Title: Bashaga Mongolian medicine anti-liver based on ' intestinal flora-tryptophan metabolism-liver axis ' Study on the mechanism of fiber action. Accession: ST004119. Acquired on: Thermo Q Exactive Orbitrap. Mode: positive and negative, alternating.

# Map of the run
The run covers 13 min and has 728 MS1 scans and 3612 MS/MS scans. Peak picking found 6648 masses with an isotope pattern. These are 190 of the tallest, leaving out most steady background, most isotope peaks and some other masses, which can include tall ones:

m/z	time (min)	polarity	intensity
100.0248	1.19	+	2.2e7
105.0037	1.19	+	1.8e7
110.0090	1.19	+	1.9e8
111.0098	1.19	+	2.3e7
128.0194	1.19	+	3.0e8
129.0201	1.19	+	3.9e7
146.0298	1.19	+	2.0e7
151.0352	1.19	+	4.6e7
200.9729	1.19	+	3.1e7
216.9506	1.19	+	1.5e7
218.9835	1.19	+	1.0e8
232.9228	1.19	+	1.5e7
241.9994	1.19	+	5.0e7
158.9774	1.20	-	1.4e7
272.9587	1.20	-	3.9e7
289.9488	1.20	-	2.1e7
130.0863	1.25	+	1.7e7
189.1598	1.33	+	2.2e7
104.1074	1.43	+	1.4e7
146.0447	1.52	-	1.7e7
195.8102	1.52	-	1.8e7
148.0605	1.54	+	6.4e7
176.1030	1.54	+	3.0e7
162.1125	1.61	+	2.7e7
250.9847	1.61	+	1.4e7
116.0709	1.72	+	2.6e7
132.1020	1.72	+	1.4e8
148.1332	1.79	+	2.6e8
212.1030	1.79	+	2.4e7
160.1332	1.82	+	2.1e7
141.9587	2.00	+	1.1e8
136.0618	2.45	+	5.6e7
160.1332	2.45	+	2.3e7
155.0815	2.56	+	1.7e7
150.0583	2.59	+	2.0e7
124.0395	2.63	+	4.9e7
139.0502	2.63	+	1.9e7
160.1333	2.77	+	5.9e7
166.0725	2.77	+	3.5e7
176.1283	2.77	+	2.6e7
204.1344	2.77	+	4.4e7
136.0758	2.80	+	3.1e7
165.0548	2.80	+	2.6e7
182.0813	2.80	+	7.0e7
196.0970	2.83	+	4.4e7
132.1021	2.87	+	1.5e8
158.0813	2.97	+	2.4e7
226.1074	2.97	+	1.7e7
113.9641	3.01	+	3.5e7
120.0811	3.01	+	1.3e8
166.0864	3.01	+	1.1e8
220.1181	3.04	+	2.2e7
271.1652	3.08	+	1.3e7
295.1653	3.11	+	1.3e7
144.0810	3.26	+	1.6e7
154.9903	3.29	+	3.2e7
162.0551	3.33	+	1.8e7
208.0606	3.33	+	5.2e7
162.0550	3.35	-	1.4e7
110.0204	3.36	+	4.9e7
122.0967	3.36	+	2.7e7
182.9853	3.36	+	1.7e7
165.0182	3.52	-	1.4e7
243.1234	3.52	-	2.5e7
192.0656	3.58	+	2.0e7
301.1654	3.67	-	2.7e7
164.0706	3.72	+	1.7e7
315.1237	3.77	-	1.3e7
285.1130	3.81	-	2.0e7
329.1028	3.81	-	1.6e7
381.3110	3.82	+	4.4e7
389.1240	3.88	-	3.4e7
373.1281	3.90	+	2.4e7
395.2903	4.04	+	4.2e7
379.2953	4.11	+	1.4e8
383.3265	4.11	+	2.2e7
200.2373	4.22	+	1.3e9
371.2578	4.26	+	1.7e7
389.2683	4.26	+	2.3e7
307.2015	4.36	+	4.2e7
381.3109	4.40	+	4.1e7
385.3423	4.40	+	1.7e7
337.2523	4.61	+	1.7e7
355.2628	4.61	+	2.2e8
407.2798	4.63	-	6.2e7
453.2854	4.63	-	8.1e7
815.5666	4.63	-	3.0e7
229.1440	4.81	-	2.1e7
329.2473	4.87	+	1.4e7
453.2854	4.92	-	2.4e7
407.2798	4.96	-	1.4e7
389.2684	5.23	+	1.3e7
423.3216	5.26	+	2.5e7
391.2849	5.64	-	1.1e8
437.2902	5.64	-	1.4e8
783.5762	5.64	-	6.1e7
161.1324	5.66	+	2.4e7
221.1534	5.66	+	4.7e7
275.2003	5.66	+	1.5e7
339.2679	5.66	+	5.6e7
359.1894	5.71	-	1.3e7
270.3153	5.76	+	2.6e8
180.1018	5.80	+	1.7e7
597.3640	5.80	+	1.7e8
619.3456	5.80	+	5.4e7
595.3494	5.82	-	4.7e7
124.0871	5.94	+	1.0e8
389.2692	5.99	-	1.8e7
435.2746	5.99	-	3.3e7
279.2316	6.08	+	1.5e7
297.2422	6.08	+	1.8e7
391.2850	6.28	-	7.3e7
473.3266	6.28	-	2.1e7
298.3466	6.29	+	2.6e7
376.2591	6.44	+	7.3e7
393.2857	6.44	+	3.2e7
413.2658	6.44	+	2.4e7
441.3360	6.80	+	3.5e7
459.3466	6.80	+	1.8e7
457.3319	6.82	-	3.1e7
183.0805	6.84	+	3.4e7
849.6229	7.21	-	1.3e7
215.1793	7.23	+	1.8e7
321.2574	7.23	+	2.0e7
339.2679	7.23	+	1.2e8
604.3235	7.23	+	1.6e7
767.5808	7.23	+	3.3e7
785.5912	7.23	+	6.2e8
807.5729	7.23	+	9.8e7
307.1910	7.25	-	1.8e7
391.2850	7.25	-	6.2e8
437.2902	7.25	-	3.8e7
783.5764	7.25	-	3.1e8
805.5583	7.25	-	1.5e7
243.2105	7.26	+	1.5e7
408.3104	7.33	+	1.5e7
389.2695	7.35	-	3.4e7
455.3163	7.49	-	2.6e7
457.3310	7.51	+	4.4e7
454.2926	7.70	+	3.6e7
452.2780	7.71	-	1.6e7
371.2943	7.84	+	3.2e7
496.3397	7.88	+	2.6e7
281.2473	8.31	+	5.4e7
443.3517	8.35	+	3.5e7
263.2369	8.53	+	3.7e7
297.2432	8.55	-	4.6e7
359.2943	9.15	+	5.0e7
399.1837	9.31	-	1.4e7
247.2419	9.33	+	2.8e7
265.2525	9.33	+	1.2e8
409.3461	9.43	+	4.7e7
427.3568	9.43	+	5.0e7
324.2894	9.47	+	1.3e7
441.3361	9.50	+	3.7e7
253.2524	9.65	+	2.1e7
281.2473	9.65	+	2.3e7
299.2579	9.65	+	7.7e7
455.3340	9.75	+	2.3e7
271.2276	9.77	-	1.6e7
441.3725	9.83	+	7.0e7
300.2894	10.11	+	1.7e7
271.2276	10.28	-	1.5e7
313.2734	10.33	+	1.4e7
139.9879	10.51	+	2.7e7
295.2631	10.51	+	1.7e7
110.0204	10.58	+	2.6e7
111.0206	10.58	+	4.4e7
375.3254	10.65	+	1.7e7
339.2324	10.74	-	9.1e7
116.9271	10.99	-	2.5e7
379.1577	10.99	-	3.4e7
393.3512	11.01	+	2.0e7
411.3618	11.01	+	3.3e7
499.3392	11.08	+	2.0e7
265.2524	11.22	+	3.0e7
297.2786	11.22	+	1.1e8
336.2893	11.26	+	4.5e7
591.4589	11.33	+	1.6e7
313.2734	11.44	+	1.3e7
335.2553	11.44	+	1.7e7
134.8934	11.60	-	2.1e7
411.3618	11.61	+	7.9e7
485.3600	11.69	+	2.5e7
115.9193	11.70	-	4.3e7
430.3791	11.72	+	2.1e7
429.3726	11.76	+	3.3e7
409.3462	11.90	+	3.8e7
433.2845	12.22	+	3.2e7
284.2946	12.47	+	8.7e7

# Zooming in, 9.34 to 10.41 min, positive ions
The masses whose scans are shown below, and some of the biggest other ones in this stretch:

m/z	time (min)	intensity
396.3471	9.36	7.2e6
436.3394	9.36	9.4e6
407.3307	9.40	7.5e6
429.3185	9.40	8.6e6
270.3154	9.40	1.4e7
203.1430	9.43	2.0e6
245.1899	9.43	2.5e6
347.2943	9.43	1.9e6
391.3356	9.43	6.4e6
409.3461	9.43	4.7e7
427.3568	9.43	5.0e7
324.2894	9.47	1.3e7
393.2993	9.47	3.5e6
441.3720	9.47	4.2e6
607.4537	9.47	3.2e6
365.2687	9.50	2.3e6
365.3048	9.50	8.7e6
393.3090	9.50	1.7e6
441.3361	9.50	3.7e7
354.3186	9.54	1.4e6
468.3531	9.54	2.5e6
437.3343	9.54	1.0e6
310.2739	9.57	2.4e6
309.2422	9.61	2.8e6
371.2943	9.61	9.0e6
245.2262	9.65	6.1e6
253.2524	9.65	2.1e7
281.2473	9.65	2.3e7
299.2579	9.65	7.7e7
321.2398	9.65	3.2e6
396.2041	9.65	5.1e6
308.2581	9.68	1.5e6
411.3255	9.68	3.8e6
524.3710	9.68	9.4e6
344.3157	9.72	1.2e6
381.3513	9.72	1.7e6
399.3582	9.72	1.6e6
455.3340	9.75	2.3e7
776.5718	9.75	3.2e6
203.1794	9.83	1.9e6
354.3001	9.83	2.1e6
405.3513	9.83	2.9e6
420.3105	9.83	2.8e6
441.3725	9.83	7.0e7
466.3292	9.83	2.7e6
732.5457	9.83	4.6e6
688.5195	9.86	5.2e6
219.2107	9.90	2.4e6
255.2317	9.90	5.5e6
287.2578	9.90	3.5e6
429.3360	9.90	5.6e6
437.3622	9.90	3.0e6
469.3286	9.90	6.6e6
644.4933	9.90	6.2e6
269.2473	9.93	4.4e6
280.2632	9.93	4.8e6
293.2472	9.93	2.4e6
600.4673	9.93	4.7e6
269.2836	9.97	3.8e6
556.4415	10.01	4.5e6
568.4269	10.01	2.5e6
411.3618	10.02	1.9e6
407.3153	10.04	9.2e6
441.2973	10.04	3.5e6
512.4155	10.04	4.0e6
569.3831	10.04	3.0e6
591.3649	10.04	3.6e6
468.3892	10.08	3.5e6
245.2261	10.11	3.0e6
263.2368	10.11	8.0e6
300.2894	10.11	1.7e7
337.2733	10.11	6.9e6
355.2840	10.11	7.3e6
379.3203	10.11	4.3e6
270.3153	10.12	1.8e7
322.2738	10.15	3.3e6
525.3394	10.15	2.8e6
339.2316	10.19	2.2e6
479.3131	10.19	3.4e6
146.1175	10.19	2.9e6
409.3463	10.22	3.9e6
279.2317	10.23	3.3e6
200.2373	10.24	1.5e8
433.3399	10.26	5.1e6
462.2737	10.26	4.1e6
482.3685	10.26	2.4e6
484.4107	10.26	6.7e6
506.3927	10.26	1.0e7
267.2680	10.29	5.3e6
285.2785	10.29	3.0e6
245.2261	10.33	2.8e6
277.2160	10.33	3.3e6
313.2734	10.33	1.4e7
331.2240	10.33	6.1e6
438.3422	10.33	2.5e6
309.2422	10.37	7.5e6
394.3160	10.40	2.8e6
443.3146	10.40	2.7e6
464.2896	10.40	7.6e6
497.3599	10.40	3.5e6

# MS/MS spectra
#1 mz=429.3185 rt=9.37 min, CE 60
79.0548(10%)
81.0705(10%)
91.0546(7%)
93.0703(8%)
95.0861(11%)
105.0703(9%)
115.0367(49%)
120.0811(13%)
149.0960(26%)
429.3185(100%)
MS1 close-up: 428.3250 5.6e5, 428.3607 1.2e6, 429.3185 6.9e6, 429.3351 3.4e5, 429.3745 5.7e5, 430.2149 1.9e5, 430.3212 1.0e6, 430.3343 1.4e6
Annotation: By mass alone: 120.0811 C8H10N+, 105.0703 C8H9+, 95.0861 C7H11+, 93.0703 C7H9+, 91.0546 C7H7+, 81.0705 C6H9+, 79.0548 C6H7+.

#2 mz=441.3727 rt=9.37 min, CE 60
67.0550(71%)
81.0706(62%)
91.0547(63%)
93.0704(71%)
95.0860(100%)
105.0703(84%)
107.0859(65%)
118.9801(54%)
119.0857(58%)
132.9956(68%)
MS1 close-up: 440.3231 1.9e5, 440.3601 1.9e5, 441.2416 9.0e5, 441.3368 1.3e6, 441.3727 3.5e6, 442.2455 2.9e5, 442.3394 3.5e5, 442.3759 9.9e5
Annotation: C30H49O2+; most likely C30H48O2 as [M+H]+. No structure assigned. Estimated probability 0.78. Likely class: Prenol lipids.
Peaks: 119.0857: C9H11+; 107.0859: C8H11+; 105.0703: C8H9+; 95.0860: C7H11+; 93.0704: C7H9+; 91.0547: C7H7+; 81.0706: C6H9+; 67.0550: C5H7+
Candidates for C30H48O2 [M+H]+, with the chance of each: Soyaspongenol C, CC1(C)C=CC2(C)CCC3(C)C(=CCC4C5(C)CCC(O)C(C)(CO)C5CCC43C)C2C1 (0.08); betulone, C=C(C)C1CCC2(CO)CCC3(C)C(CCC4C5(C)CCC(=O)C(C)(C)C5CCC43C)C12 (0.08); allobetulone, CC1(C)CCC23CCC4(C)C(CCC5C6(C)CCC(=O)C(C)(C)C6CCC54C)C2C1OC3 (0.06); not listed (0.78)

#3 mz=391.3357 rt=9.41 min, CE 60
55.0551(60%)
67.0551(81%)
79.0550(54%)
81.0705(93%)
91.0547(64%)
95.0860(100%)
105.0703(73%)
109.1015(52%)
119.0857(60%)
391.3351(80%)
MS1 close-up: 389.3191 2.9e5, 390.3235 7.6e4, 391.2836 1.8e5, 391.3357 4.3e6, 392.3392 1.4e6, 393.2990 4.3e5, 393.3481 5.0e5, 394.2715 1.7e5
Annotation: By mass alone: 119.0857 C9H11+, 109.1015 C8H13+, 105.0703 C8H9+, 95.0860 C7H11+, 91.0547 C7H7+, 81.0705 C6H9+, 79.0550 C6H7+.

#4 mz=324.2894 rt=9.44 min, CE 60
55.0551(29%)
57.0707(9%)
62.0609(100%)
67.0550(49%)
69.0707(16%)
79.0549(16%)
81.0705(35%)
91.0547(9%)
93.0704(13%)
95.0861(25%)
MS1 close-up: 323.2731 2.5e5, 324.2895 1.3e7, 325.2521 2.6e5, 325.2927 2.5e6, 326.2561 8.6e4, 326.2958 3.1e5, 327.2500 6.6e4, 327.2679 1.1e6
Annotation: Lipid NAE 18:2 (C20H37NO2, [M+H]+); chains and positions are not fixed. Estimated probability 0.98.
Peaks: 95.0861: C7H11+; 93.0704: C7H9+; 91.0547: C7H7+; 81.0705: C6H9+; 79.0549: C6H7+; 69.0707: C5H9+; 67.0550: C5H7+; 62.0609: C2H8NO+; 57.0707: C4H9+; 55.0551: C4H7+

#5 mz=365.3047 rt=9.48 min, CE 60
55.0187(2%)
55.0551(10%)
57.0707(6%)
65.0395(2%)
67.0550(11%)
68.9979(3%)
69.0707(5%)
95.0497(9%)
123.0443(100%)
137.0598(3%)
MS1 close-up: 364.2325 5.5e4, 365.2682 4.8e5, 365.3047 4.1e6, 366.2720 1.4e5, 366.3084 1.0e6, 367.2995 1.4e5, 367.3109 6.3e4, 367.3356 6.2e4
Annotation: C23H41O3+; most likely C23H40O3 as [M+H]+. No structure assigned. Estimated probability 0.99. Likely class: Fatty Acyls.
Peaks: 123.0443: C7H7O2+; 95.0497: C6H7O+; 69.0707: C5H9+; 67.0550: C5H7+; 57.0707: C4H9+; 55.0551: C4H7+

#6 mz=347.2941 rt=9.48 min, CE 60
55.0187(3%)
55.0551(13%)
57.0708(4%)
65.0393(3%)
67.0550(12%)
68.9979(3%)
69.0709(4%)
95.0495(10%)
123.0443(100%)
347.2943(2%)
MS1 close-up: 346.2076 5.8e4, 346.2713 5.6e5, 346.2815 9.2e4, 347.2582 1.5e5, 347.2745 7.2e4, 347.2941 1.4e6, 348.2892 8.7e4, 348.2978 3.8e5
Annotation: Composition C23H39O2+; not identified further. Estimated probability 0.99.
Peaks: 347.2943: C23H39O2+ (precursor); 123.0443: C7H7O2+; 95.0495: C6H7O+; 69.0709: C5H9+; 67.0550: C5H7+; 57.0708: C4H9+; 55.0551: C4H7+
Candidates for C23H38O2 [M+H]+, with the chance of each: 2-heptadecylcyclohexa-2,5-diene-1,4-dione, CCCCCCCCCCCCCCCCCC1=CC(=O)C=CC1=O (0.28); 4-[(Z)-heptadec-10-enyl]benzene-1,2-diol, CCCCCCC=CCCCCCCCCCc1ccc(O)c(O)c1 (0.09); heptadecenylresorcinol, CCCCCCCCCCCCCCCC=Cc1c(O)cccc1O (0.03); not listed (0.60)

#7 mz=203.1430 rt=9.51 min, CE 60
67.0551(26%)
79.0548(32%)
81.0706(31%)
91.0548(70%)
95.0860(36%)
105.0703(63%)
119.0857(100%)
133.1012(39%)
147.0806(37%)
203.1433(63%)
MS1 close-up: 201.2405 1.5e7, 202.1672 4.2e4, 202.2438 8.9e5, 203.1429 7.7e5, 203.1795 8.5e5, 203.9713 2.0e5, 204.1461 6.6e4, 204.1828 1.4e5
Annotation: Composition C14H19O+; not identified further. Estimated probability 0.99.
Peaks: 203.1433: C14H19O+ (precursor); 147.0806: C10H11O+; 133.1012: C10H13+; 119.0857: C9H11+; 105.0703: C8H9+; 95.0860: C7H11+; 91.0548: C7H7+; 81.0706: C6H9+; 79.0548: C6H7+; 67.0551: C5H7+
Candidates for C14H20O2 [M+H-H2O]+, with the chance of each: 2,2,5,7,8-Pentamethyl-6-chromanol, Cc1c(C)c2c(c(C)c1O)CCC(C)(C)O2 (0.08); (2,2,4,7-tetramethyl-3,4-dihydrochromen-6-yl)methanol, Cc1cc2c(cc1CO)C(C)CC(C)(C)O2 (0.06); Cc1c(CO)c(O)cc2c1CCCC2(C)C (0.04); not listed (0.82)

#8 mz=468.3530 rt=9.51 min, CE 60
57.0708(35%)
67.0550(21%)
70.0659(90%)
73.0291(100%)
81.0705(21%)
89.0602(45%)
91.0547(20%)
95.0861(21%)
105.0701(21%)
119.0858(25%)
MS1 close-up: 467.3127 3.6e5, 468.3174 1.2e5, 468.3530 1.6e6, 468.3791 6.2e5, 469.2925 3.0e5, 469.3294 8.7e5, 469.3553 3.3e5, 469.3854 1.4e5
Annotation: Tentative composition C23H50NO8+. This spectrum alone may not be enough to confirm it. Estimated probability 0.81.
Peaks: 119.0858: C9H11+; 105.0701: C8H9+; 95.0861: C7H11+; 91.0547: C7H7+; 89.0602: C4H9O2+; 81.0705: C6H9+; 73.0291: C3H5O2+; 67.0550: C5H7+; 57.0708: C4H9+

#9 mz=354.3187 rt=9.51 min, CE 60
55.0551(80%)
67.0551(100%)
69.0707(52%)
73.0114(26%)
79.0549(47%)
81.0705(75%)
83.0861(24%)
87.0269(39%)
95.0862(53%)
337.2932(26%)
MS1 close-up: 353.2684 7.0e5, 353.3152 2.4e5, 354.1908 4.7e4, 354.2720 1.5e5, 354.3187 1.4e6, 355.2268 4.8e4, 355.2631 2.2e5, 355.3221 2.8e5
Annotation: Neutral losses: NH3 to 337.2932. By mass alone: 95.0862 C7H11+, 83.0861 C6H11+, 81.0705 C6H9+, 79.0549 C6H7+, 69.0707 C5H9+.

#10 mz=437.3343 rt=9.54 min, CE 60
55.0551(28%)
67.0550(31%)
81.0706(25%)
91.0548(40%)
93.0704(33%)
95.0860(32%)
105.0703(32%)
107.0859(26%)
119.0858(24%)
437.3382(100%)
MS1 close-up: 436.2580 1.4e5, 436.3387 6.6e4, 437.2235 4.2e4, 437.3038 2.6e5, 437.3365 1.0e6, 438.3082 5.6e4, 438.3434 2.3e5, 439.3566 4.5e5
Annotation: By mass alone: 119.0858 C9H11+, 107.0859 C8H11+, 105.0703 C8H9+, 95.0860 C7H11+, 93.0704 C7H9+, 91.0548 C7H7+, 81.0706 C6H9+.

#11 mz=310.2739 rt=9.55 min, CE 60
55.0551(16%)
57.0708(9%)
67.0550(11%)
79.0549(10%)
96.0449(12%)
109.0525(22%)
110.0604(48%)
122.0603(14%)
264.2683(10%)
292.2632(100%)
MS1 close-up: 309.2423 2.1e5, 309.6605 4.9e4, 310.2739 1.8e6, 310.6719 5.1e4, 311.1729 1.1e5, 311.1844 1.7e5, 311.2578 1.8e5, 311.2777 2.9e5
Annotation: Composition C19H36NO2+; not identified further. Estimated probability 1.00.
Peaks: 122.0603: C7H8NO+; 110.0604: C6H8NO+; 109.0525: C6H7NO+•; 96.0449: C5H6NO+; 79.0549: C6H7+; 67.0550: C5H7+; 57.0708: C4H9+; 55.0551: C4H7+

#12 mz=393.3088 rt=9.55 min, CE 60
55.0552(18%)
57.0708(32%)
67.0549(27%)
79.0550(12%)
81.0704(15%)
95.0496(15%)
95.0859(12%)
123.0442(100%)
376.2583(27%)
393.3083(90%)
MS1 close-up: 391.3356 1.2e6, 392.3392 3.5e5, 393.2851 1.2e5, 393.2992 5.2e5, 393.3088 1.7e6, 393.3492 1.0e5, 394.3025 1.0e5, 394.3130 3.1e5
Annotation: Tentative composition C21H42N2NaO3+. Another ion of the same compound would help confirm this. Estimated probability 0.78.
Peaks: 393.3083: C21H42N2NaO3+ (precursor); 123.0442: C7H7O2+; 95.0859: C7H11+; 95.0496: C6H7O+; 81.0704: C6H9+; 79.0550: C6H7+; 67.0549: C5H7+; 57.0708: C4H9+; 55.0552: C4H7+

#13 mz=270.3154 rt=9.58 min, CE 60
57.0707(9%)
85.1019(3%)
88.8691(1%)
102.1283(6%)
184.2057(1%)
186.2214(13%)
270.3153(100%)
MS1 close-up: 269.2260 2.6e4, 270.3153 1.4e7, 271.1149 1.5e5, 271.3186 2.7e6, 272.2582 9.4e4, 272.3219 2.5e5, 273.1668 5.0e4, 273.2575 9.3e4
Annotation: Composition C18H40N+; not identified further. Estimated probability 1.00. Likely class: Organonitrogen compounds.
Peaks: 270.3153: C18H40N+ (precursor); 102.1283: C6H16N+; 85.1019: C6H13+; 57.0707: C4H9+

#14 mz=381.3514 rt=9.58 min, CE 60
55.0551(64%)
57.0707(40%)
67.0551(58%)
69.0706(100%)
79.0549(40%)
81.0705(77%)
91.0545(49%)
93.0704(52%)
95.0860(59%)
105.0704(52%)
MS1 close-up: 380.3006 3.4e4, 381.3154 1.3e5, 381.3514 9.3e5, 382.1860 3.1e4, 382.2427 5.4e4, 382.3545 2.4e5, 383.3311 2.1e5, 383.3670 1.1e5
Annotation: Tentative composition C28H45+. Estimated probability 0.78.
Peaks: 105.0704: C8H9+; 95.0860: C7H11+; 93.0704: C7H9+; 91.0545: C7H7+; 81.0705: C6H9+; 79.0549: C6H7+; 69.0706: C5H9+; 67.0551: C5H7+; 57.0707: C4H9+; 55.0551: C4H7+

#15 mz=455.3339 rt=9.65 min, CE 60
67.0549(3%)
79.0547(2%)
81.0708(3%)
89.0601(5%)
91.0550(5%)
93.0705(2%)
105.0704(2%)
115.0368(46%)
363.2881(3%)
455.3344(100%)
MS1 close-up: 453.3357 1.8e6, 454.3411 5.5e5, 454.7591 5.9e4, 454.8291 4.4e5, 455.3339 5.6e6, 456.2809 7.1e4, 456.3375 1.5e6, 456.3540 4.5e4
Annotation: C24H48NaO6+; most likely C24H48O6 as [M+Na]+. No structure assigned. Estimated probability 0.94.
Peaks: 455.3344: C24H48NaO6+ (precursor); 363.2881: C21H40NaO3+; 115.0368: C3H8NaO3+; 105.0704: C8H9+; 93.0705: C7H9+; 91.0550: C7H7+; 81.0708: C6H9+; 79.0547: C6H7+; 67.0549: C5H7+

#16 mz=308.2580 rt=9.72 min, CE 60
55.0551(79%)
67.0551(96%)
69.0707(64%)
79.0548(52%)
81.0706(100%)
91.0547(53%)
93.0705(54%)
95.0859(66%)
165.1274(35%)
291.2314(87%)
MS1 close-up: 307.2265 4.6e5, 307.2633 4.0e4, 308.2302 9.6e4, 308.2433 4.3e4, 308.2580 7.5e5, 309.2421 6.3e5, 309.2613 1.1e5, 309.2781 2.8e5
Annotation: Composition C19H34NO2+; not identified further. Estimated probability 0.98.
Peaks: 165.1274: C11H17O+; 95.0859: C7H11+; 93.0705: C7H9+; 91.0547: C7H7+; 81.0706: C6H9+; 79.0548: C6H7+; 69.0707: C5H9+; 67.0551: C5H7+; 55.0551: C4H7+

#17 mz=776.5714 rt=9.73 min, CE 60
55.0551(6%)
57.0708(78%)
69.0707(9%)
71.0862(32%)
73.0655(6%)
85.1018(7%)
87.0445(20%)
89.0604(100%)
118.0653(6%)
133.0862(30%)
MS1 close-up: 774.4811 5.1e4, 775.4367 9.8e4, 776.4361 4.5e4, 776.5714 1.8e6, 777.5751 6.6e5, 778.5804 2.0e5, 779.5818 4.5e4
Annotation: C38H82NO14+; most likely C38H78O14 as [M+NH4]+. No structure assigned. Estimated probability 0.91.
Peaks: 133.0862: C6H13O3+; 89.0604: C4H9O2+; 87.0445: C4H7O2+; 85.1018: C6H13+; 73.0655: C4H9O+; 71.0862: C5H11+; 69.0707: C5H9+; 57.0708: C4H9+; 55.0551: C4H7+
Candidates for C38H78O14 [M+NH4]+, with the chance of each: CCCCCCCCCCCCOCCOCCOCCOCCOCCOCCOCCOCCOCCOCCOCCOCCOCCO (0.47); not listed (0.53)

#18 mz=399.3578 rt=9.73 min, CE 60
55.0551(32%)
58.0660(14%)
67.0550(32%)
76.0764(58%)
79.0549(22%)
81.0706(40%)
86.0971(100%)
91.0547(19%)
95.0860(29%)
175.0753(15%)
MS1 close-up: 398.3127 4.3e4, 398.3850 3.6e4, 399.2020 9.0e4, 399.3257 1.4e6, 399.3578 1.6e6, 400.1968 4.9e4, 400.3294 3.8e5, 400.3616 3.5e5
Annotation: Tentative composition C23H47N2O3+. Estimated probability 0.59.
Peaks: 95.0860: C7H11+; 91.0547: C7H7+; 86.0971: C5H12N+; 81.0706: C6H9+; 79.0549: C6H7+; 76.0764: C3H10NO+; 67.0550: C5H7+; 58.0660: C3H8N+; 55.0551: C4H7+

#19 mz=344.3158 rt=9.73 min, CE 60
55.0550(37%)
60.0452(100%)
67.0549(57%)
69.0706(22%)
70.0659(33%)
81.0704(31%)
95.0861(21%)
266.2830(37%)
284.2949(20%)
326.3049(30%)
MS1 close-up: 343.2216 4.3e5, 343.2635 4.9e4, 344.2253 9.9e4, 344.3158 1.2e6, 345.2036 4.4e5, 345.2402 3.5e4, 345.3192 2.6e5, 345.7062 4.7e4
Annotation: Likely the lipid Cer 20:0;O2 (C20H41NO3, [M+H]+). Estimated probability 0.80.
Peaks: 95.0861: C7H11+; 81.0704: C6H9+; 70.0659: C4H8N+; 69.0706: C5H9+; 67.0549: C5H7+; 60.0452: C2H6NO+; 55.0550: C4H7+

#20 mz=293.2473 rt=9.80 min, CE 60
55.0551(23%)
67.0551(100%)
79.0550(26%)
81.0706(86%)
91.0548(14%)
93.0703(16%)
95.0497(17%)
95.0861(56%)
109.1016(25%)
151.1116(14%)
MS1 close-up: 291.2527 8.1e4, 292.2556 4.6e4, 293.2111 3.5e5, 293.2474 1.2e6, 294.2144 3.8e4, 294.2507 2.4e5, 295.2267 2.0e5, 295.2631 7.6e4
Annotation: Composition C19H33O2+; not identified further. Estimated probability 1.00. Likely class: Fatty Acyls.
Peaks: 151.1116: C10H15O+; 109.1016: C8H13+; 95.0861: C7H11+; 95.0497: C6H7O+; 93.0703: C7H9+; 91.0548: C7H7+; 81.0706: C6H9+; 79.0550: C6H7+; 67.0551: C5H7+; 55.0551: C4H7+

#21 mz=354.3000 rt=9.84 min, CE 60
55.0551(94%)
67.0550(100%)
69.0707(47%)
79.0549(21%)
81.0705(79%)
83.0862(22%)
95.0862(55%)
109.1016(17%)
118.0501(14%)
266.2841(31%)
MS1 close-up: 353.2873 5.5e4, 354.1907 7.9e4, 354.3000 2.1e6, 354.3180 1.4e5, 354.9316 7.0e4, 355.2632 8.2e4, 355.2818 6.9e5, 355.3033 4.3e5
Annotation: C21H40NO3+; most likely C21H39NO3 as [M+H]+. No structure assigned. Estimated probability 0.95.
Peaks: 118.0501: C4H8NO3+; 109.1016: C8H13+; 95.0862: C7H11+; 83.0862: C6H11+; 81.0705: C6H9+; 79.0549: C6H7+; 69.0707: C5H9+; 67.0550: C5H7+; 55.0551: C4H7+
Candidates for C21H39NO3 [M+H]+, with the chance of each: CCCCCC=CCC=CCCCCCCCCNC(=O)C(O)CO (in silico) (0.19); not listed (0.81)

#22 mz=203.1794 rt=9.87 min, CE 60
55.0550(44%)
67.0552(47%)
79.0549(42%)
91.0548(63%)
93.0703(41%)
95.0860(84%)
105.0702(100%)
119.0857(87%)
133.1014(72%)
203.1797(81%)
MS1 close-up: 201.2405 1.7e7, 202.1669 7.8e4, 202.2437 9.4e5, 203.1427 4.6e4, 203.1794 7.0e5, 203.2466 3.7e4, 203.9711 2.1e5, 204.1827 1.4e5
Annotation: Composition C15H23+; not identified further. Estimated probability 1.00.
Peaks: 203.1797: C15H23+ (precursor); 133.1014: C10H13+; 119.0857: C9H11+; 105.0702: C8H9+; 95.0860: C7H11+; 93.0703: C7H9+; 91.0548: C7H7+; 79.0549: C6H7+; 67.0552: C5H7+; 55.0550: C4H7+

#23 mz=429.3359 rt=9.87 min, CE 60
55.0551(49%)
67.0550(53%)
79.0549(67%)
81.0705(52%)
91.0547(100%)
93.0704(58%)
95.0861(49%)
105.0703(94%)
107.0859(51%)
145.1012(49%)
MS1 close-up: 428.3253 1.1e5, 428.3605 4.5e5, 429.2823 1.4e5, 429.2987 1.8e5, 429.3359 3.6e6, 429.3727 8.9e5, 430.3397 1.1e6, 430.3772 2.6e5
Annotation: C28H45O3+; most likely C28H44O3 as [M+H]+. No structure assigned. Estimated probability 0.94. Likely class: Steroids and steroid derivatives.
Peaks: 145.1012: C11H13+; 107.0859: C8H11+; 105.0703: C8H9+; 95.0861: C7H11+; 93.0704: C7H9+; 91.0547: C7H7+; 81.0705: C6H9+; 79.0549: C6H7+; 67.0550: C5H7+; 55.0551: C4H7+
Candidates for C28H44O3 [M+H]+, with the chance of each: Ergosterol peroxide, CC(C)C(C)C=CC(C)C1CCC2C1(C)CCC1C23C=CC2(CC(O)CCC12C)OO3 (0.30); CC(C)CCCC(C)C1CCC2C3CC(=O)C4=CC5OCOC5CC4(C)C3CCC12C (0.06); CC(=O)OC1CCC2=C(C1)C(=O)CC1C2CCC2(C)C(C(C)CCCC(C)C)CCC12 (0.06); not listed (0.58)

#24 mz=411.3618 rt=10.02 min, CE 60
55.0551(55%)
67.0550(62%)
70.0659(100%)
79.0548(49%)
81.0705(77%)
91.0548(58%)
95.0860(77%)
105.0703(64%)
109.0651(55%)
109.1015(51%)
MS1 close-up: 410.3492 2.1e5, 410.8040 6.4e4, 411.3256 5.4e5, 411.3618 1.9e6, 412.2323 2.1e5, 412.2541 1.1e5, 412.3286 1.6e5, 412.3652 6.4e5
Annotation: By mass alone: 109.1015 C8H13+, 109.0651 C7H9O+, 105.0703 C8H9+, 95.0860 C7H11+, 91.0548 C7H7+, 81.0705 C6H9+, 79.0548 C6H7+, 70.0659 C4H8N+, 67.0550 C5H7+.

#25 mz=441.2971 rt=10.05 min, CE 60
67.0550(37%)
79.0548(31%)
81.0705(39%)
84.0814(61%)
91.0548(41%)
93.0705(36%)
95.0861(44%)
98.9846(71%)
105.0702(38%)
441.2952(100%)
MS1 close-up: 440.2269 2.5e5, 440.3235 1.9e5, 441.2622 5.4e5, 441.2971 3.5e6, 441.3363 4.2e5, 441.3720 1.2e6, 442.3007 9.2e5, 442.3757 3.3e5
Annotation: By mass alone: 105.0702 C8H9+, 95.0861 C7H11+, 93.0705 C7H9+, 91.0548 C7H7+, 84.0814 C5H10N+, 81.0705 C6H9+, 79.0548 C6H7+.

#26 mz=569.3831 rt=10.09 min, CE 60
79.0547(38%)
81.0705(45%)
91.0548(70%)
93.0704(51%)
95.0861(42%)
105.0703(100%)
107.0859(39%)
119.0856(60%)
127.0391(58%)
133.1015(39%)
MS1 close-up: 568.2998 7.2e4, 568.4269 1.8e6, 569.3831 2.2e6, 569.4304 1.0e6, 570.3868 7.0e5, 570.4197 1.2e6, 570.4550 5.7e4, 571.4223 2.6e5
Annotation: Tentative composition C35H53O6+. Estimated probability 0.88.
Peaks: 133.1015: C10H13+; 127.0391: C6H7O3+; 119.0856: C9H11+; 107.0859: C8H11+; 105.0703: C8H9+; 95.0861: C7H11+; 93.0704: C7H9+; 91.0548: C7H7+; 81.0705: C6H9+; 79.0547: C6H7+

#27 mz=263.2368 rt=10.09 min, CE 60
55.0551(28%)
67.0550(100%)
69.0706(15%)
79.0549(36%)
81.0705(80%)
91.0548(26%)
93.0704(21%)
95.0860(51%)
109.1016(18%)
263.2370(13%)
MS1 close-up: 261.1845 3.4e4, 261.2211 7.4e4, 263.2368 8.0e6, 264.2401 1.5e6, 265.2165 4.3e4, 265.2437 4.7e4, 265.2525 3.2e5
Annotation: Composition C18H31O+; not identified further. Estimated probability 1.00. Likely class: Fatty Acyls. Possibly formed in the source.
Peaks: 263.2370: C18H31O+ (precursor); 109.1016: C8H13+; 95.0860: C7H11+; 93.0704: C7H9+; 91.0548: C7H7+; 81.0705: C6H9+; 79.0549: C6H7+; 69.0706: C5H9+; 67.0550: C5H7+; 55.0551: C4H7+

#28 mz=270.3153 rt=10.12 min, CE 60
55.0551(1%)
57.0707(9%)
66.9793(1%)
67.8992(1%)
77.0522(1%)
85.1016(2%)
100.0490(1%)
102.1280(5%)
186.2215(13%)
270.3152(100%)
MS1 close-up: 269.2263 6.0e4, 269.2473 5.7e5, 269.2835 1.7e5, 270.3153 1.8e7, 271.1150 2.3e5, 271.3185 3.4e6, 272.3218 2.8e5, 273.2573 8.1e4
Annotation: Composition C18H40N+; not identified further. Estimated probability 1.00. Likely class: Organonitrogen compounds.
Peaks: 270.3152: C18H40N+ (precursor); 186.2215: C12H28N+; 102.1280: C6H16N+; 85.1016: C6H13+; 57.0707: C4H9+; 55.0551: C4H7+

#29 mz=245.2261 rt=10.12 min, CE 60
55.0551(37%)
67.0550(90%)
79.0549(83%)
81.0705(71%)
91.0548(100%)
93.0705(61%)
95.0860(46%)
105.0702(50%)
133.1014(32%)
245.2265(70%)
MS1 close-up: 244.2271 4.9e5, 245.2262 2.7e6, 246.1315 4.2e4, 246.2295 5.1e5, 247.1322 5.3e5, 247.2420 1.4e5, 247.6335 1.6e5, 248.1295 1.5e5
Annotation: Composition C18H29+; not identified further. Possibly formed in the source. Estimated probability 1.00.
Peaks: 245.2265: C18H29+ (precursor); 133.1014: C10H13+; 105.0702: C8H9+; 95.0860: C7H11+; 93.0705: C7H9+; 91.0548: C7H7+; 81.0705: C6H9+; 79.0549: C6H7+; 67.0550: C5H7+; 55.0551: C4H7+

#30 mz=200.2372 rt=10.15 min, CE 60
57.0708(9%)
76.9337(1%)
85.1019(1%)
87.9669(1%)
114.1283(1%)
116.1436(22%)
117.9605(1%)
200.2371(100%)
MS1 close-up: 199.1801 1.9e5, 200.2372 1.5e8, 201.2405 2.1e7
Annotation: Composition C13H30N+; not identified further. Estimated probability 1.00.
Peaks: 200.2371: C13H30N+ (precursor); 116.1436: C7H18N+; 85.1019: C6H13+; 57.0708: C4H9+

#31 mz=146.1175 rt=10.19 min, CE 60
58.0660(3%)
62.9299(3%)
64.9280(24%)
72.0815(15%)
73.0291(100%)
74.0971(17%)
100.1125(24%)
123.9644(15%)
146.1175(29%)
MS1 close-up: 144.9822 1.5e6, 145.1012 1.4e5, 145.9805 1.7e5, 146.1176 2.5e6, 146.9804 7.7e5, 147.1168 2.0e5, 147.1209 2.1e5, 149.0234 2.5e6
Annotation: Composition C7H16NO2+; not identified further. Estimated probability 1.00.
Peaks: 146.1175: C7H16NO2+ (precursor); 100.1125: C6H14N+; 74.0971: C4H12N+; 73.0291: C3H5O2+; 72.0815: C4H10N+

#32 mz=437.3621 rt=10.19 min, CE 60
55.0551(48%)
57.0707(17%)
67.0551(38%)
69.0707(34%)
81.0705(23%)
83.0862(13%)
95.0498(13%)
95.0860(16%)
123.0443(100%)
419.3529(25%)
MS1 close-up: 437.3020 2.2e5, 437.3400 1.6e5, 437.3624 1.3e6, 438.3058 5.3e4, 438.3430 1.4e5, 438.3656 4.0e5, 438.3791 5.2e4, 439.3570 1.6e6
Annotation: C27H49O4+; most likely C27H48O4 as [M+H]+. No structure assigned. Estimated probability 1.00. Likely class: Fatty Acyls.
Peaks: 419.3529: C27H47O3+; 123.0443: C7H7O2+; 95.0860: C7H11+; 95.0498: C6H7O+; 83.0862: C6H11+; 81.0705: C6H9+; 69.0707: C5H9+; 67.0551: C5H7+; 57.0707: C4H9+; 55.0551: C4H7+
Candidates for C27H48O4 [M+H]+, with the chance of each: CCCCCCC(O)C(O)CCCCCCCCCCCCCc1cc(O)cc(O)c1 (in silico) (0.05); CCCCCCCCC(O)C(O)CCCCCCCCCCCc1cc(O)cc(O)c1 (in silico) (0.05); OCCCCCCCCCCCCCCCCCCCC(O)Cc1cc(O)cc(O)c1 (in silico) (0.03); not listed (0.87)

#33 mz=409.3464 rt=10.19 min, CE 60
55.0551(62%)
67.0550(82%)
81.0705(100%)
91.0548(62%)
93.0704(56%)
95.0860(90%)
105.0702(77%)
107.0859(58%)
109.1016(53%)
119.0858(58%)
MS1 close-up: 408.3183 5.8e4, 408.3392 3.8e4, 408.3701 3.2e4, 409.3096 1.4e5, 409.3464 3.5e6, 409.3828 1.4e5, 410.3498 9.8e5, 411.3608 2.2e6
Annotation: Composition C29H45O+; not identified further. Estimated probability 0.99.
Peaks: 119.0858: C9H11+; 109.1016: C8H13+; 107.0859: C8H11+; 105.0702: C8H9+; 95.0860: C7H11+; 93.0704: C7H9+; 91.0548: C7H7+; 81.0705: C6H9+; 67.0550: C5H7+; 55.0551: C4H7+

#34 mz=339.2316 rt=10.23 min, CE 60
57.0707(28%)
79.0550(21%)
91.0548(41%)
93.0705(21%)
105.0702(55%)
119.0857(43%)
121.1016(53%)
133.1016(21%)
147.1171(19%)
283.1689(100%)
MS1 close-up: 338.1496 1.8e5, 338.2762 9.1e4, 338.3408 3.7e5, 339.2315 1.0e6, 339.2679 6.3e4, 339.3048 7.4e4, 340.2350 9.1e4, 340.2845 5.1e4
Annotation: By mass alone: 147.1171 C11H15+, 133.1016 C10H13+, 121.1016 C9H13+, 119.0857 C9H11+, 105.0702 C8H9+, 93.0705 C7H9+, 91.0548 C7H7+, 79.0550 C6H7+.

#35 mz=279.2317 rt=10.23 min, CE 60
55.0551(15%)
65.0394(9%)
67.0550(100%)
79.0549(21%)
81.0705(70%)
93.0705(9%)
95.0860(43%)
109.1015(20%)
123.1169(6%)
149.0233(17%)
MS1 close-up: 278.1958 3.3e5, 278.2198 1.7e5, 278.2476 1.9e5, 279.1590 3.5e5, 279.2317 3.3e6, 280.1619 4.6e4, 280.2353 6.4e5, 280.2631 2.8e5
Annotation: Composition C18H31O2+; not identified further. Estimated probability 1.00. Likely class: Fatty Acyls.
Peaks: 123.1169: C9H15+; 109.1015: C8H13+; 95.0860: C7H11+; 93.0705: C7H9+; 81.0705: C6H9+; 79.0549: C6H7+; 67.0550: C5H7+; 65.0394: C5H5+; 55.0551: C4H7+

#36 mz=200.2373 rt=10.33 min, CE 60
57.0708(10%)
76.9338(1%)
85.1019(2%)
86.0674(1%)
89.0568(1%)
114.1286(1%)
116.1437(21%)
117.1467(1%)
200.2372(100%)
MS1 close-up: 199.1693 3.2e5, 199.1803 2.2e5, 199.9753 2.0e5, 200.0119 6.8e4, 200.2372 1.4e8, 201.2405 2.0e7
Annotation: Composition C13H30N+; not identified further. Estimated probability 1.00. Likely class: Organonitrogen compounds.
Peaks: 200.2372: C13H30N+ (precursor); 116.1437: C7H18N+; 114.1286: C7H16N+; 85.1019: C6H13+; 57.0708: C4H9+

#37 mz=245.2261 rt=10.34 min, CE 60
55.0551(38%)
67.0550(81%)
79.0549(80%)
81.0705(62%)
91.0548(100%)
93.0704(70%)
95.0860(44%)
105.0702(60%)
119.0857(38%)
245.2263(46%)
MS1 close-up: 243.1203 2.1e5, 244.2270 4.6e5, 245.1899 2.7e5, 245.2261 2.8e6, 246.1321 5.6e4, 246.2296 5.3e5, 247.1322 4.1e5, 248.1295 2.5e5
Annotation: Composition C18H29+; not identified further. Estimated probability 1.00.
Peaks: 245.2263: C18H29+ (precursor); 119.0857: C9H11+; 105.0702: C8H9+; 95.0860: C7H11+; 93.0704: C7H9+; 91.0548: C7H7+; 81.0705: C6H9+; 79.0549: C6H7+; 67.0550: C5H7+; 55.0551: C4H7+

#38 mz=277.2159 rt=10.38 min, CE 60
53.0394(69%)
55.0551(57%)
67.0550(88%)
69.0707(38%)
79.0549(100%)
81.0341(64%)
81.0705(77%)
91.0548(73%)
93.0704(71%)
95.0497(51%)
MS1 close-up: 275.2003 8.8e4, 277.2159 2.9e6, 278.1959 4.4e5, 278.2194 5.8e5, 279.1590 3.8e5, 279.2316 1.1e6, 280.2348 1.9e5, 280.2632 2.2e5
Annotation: Composition C18H29O2+; not identified further. Possibly formed in the source. Estimated probability 1.00.
Peaks: 95.0497: C6H7O+; 93.0704: C7H9+; 91.0548: C7H7+; 81.0705: C6H9+; 81.0341: C5H5O+; 79.0549: C6H7+; 69.0707: C5H9+; 67.0550: C5H7+; 55.0551: C4H7+; 53.0394: C4H5+

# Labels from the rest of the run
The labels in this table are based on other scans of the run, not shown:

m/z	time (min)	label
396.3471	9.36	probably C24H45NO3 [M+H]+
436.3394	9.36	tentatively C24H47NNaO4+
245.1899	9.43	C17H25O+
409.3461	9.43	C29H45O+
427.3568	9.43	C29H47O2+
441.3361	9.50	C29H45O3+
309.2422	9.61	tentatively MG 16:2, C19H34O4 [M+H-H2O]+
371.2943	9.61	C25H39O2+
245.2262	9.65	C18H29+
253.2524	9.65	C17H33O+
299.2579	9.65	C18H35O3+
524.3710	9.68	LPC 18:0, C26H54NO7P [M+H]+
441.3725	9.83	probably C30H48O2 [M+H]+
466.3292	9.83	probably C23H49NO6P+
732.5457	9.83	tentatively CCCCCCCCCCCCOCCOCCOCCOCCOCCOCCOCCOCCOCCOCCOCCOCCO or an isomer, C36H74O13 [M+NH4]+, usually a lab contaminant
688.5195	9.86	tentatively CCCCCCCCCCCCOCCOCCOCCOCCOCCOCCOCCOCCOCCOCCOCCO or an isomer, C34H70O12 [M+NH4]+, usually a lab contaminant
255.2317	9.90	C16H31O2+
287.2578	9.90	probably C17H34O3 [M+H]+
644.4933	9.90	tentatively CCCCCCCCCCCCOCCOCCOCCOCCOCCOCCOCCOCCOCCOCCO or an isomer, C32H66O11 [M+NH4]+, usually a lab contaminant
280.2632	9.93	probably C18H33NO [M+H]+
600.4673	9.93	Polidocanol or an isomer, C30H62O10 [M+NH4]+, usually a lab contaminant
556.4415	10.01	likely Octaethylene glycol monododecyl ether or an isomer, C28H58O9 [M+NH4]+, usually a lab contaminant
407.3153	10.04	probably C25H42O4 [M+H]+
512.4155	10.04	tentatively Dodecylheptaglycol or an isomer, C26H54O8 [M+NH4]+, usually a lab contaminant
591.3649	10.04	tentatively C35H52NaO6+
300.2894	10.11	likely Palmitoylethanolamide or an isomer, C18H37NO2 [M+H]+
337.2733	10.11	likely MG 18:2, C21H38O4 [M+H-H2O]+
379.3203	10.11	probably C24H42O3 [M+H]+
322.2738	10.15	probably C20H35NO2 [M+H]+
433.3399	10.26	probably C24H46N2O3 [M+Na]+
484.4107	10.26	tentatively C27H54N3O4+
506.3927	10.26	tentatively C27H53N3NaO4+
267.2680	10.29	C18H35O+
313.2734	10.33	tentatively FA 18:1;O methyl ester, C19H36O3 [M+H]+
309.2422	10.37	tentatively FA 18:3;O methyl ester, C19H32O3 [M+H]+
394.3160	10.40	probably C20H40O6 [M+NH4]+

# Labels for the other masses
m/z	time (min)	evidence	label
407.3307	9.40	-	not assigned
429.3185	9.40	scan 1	not assigned
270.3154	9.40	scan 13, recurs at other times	C18H40N+ (perhaps background, or a peak's tail)
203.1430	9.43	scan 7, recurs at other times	C14H19O+ (perhaps background, or a peak's tail)
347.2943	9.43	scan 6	C23H39O2+
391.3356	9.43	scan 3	not assigned
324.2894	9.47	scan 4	NAE 18:2, C20H37NO2 [M+H]+
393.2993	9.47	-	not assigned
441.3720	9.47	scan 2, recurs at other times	probably C30H48O2 [M+H]+ (perhaps background, or a peak's tail)
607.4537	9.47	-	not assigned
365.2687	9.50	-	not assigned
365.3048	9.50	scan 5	probably C23H40O3 [M+H]+
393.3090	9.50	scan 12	tentatively C21H42N2NaO3+
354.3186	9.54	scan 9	not assigned
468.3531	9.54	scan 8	tentatively C23H50NO8+
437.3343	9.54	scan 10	not assigned
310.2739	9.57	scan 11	C19H36NO2+
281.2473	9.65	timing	probably [M+H-H2O]+ of the molecule that gives 299.2579 (C18H34O3)
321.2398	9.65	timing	probably [M+Na]+ of the molecule that gives 299.2579 (C18H34O3)
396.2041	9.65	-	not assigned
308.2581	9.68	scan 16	C19H34NO2+
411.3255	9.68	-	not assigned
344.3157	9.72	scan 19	likely Cer 20:0;O2, C20H41NO3 [M+H]+
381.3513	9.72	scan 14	tentatively C28H45+
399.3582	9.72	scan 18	tentatively C23H47N2O3+
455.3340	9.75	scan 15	probably C24H48O6 [M+Na]+
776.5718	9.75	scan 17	probably C38H78O14 [M+NH4]+, in a PEG-type series, so probably a contaminant
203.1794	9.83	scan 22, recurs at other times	C15H23+ (perhaps background, or a peak's tail)
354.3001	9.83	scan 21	probably C21H39NO3 [M+H]+
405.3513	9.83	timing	probably [M+H-2H2O]+ of the molecule that gives 441.3725 (C30H48O2)
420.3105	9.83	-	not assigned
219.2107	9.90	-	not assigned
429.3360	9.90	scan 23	probably C28H44O3 [M+H]+
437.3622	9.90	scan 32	probably C27H48O4 [M+H]+
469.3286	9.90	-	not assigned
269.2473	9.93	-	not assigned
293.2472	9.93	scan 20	C19H33O2+
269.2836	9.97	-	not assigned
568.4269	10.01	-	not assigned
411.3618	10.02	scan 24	not assigned
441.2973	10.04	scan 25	not assigned
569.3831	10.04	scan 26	tentatively C35H53O6+
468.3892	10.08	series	likely a PEG-type polymer or detergent, one of a series with steps of C2H4O
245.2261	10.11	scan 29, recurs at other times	C18H29+ (perhaps background, or a peak's tail)
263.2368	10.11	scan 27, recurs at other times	C18H31O+ (perhaps background, or a peak's tail)
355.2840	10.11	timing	probably [M+H]+ of the molecule that gives 337.2733 (likely MG 18:2)
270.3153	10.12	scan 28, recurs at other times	C18H40N+ (perhaps background, or a peak's tail)
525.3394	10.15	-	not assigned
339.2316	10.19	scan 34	not assigned
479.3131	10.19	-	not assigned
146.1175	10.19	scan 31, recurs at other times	C7H16NO2+ (perhaps background, or a peak's tail)
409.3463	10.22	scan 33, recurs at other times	C29H45O+ (perhaps background, or a peak's tail)
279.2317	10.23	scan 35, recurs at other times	C18H31O2+ (perhaps background, or a peak's tail)
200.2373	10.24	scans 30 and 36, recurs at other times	C13H30N+ (perhaps background, or a peak's tail)
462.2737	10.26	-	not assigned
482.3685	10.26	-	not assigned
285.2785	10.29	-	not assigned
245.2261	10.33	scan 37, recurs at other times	C18H29+ (perhaps background, or a peak's tail)
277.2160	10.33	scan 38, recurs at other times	C18H29O2+ (perhaps background, or a peak's tail)
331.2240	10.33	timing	probably [M+Na]+ of the molecule that gives 309.2422 (tentatively FA 18:3;O methyl ester)
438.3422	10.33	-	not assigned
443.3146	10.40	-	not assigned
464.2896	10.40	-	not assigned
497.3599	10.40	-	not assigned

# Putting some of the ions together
- At 9.65 min, 3 masses probably come from one molecule, C18H34O3: 299.2579 [M+H]+, 321.2398 [M+Na]+ and 281.2473 [M+H-H2O]+.
- At 9.83 min, 2 masses probably come from one molecule, C30H48O2: 441.3725 [M+H]+ and 405.3513 [M+H-2H2O]+.
- At 10.11 min, 2 masses probably come from one molecule, likely MG 18:2 (C21H38O4): 337.2733 [M+H-H2O]+ and 355.2840 [M+H]+.
- At 10.37 min, 2 masses probably come from one molecule, tentatively FA 18:3;O methyl ester (C19H32O3): 309.2422 [M+H]+ and 331.2240 [M+Na]+.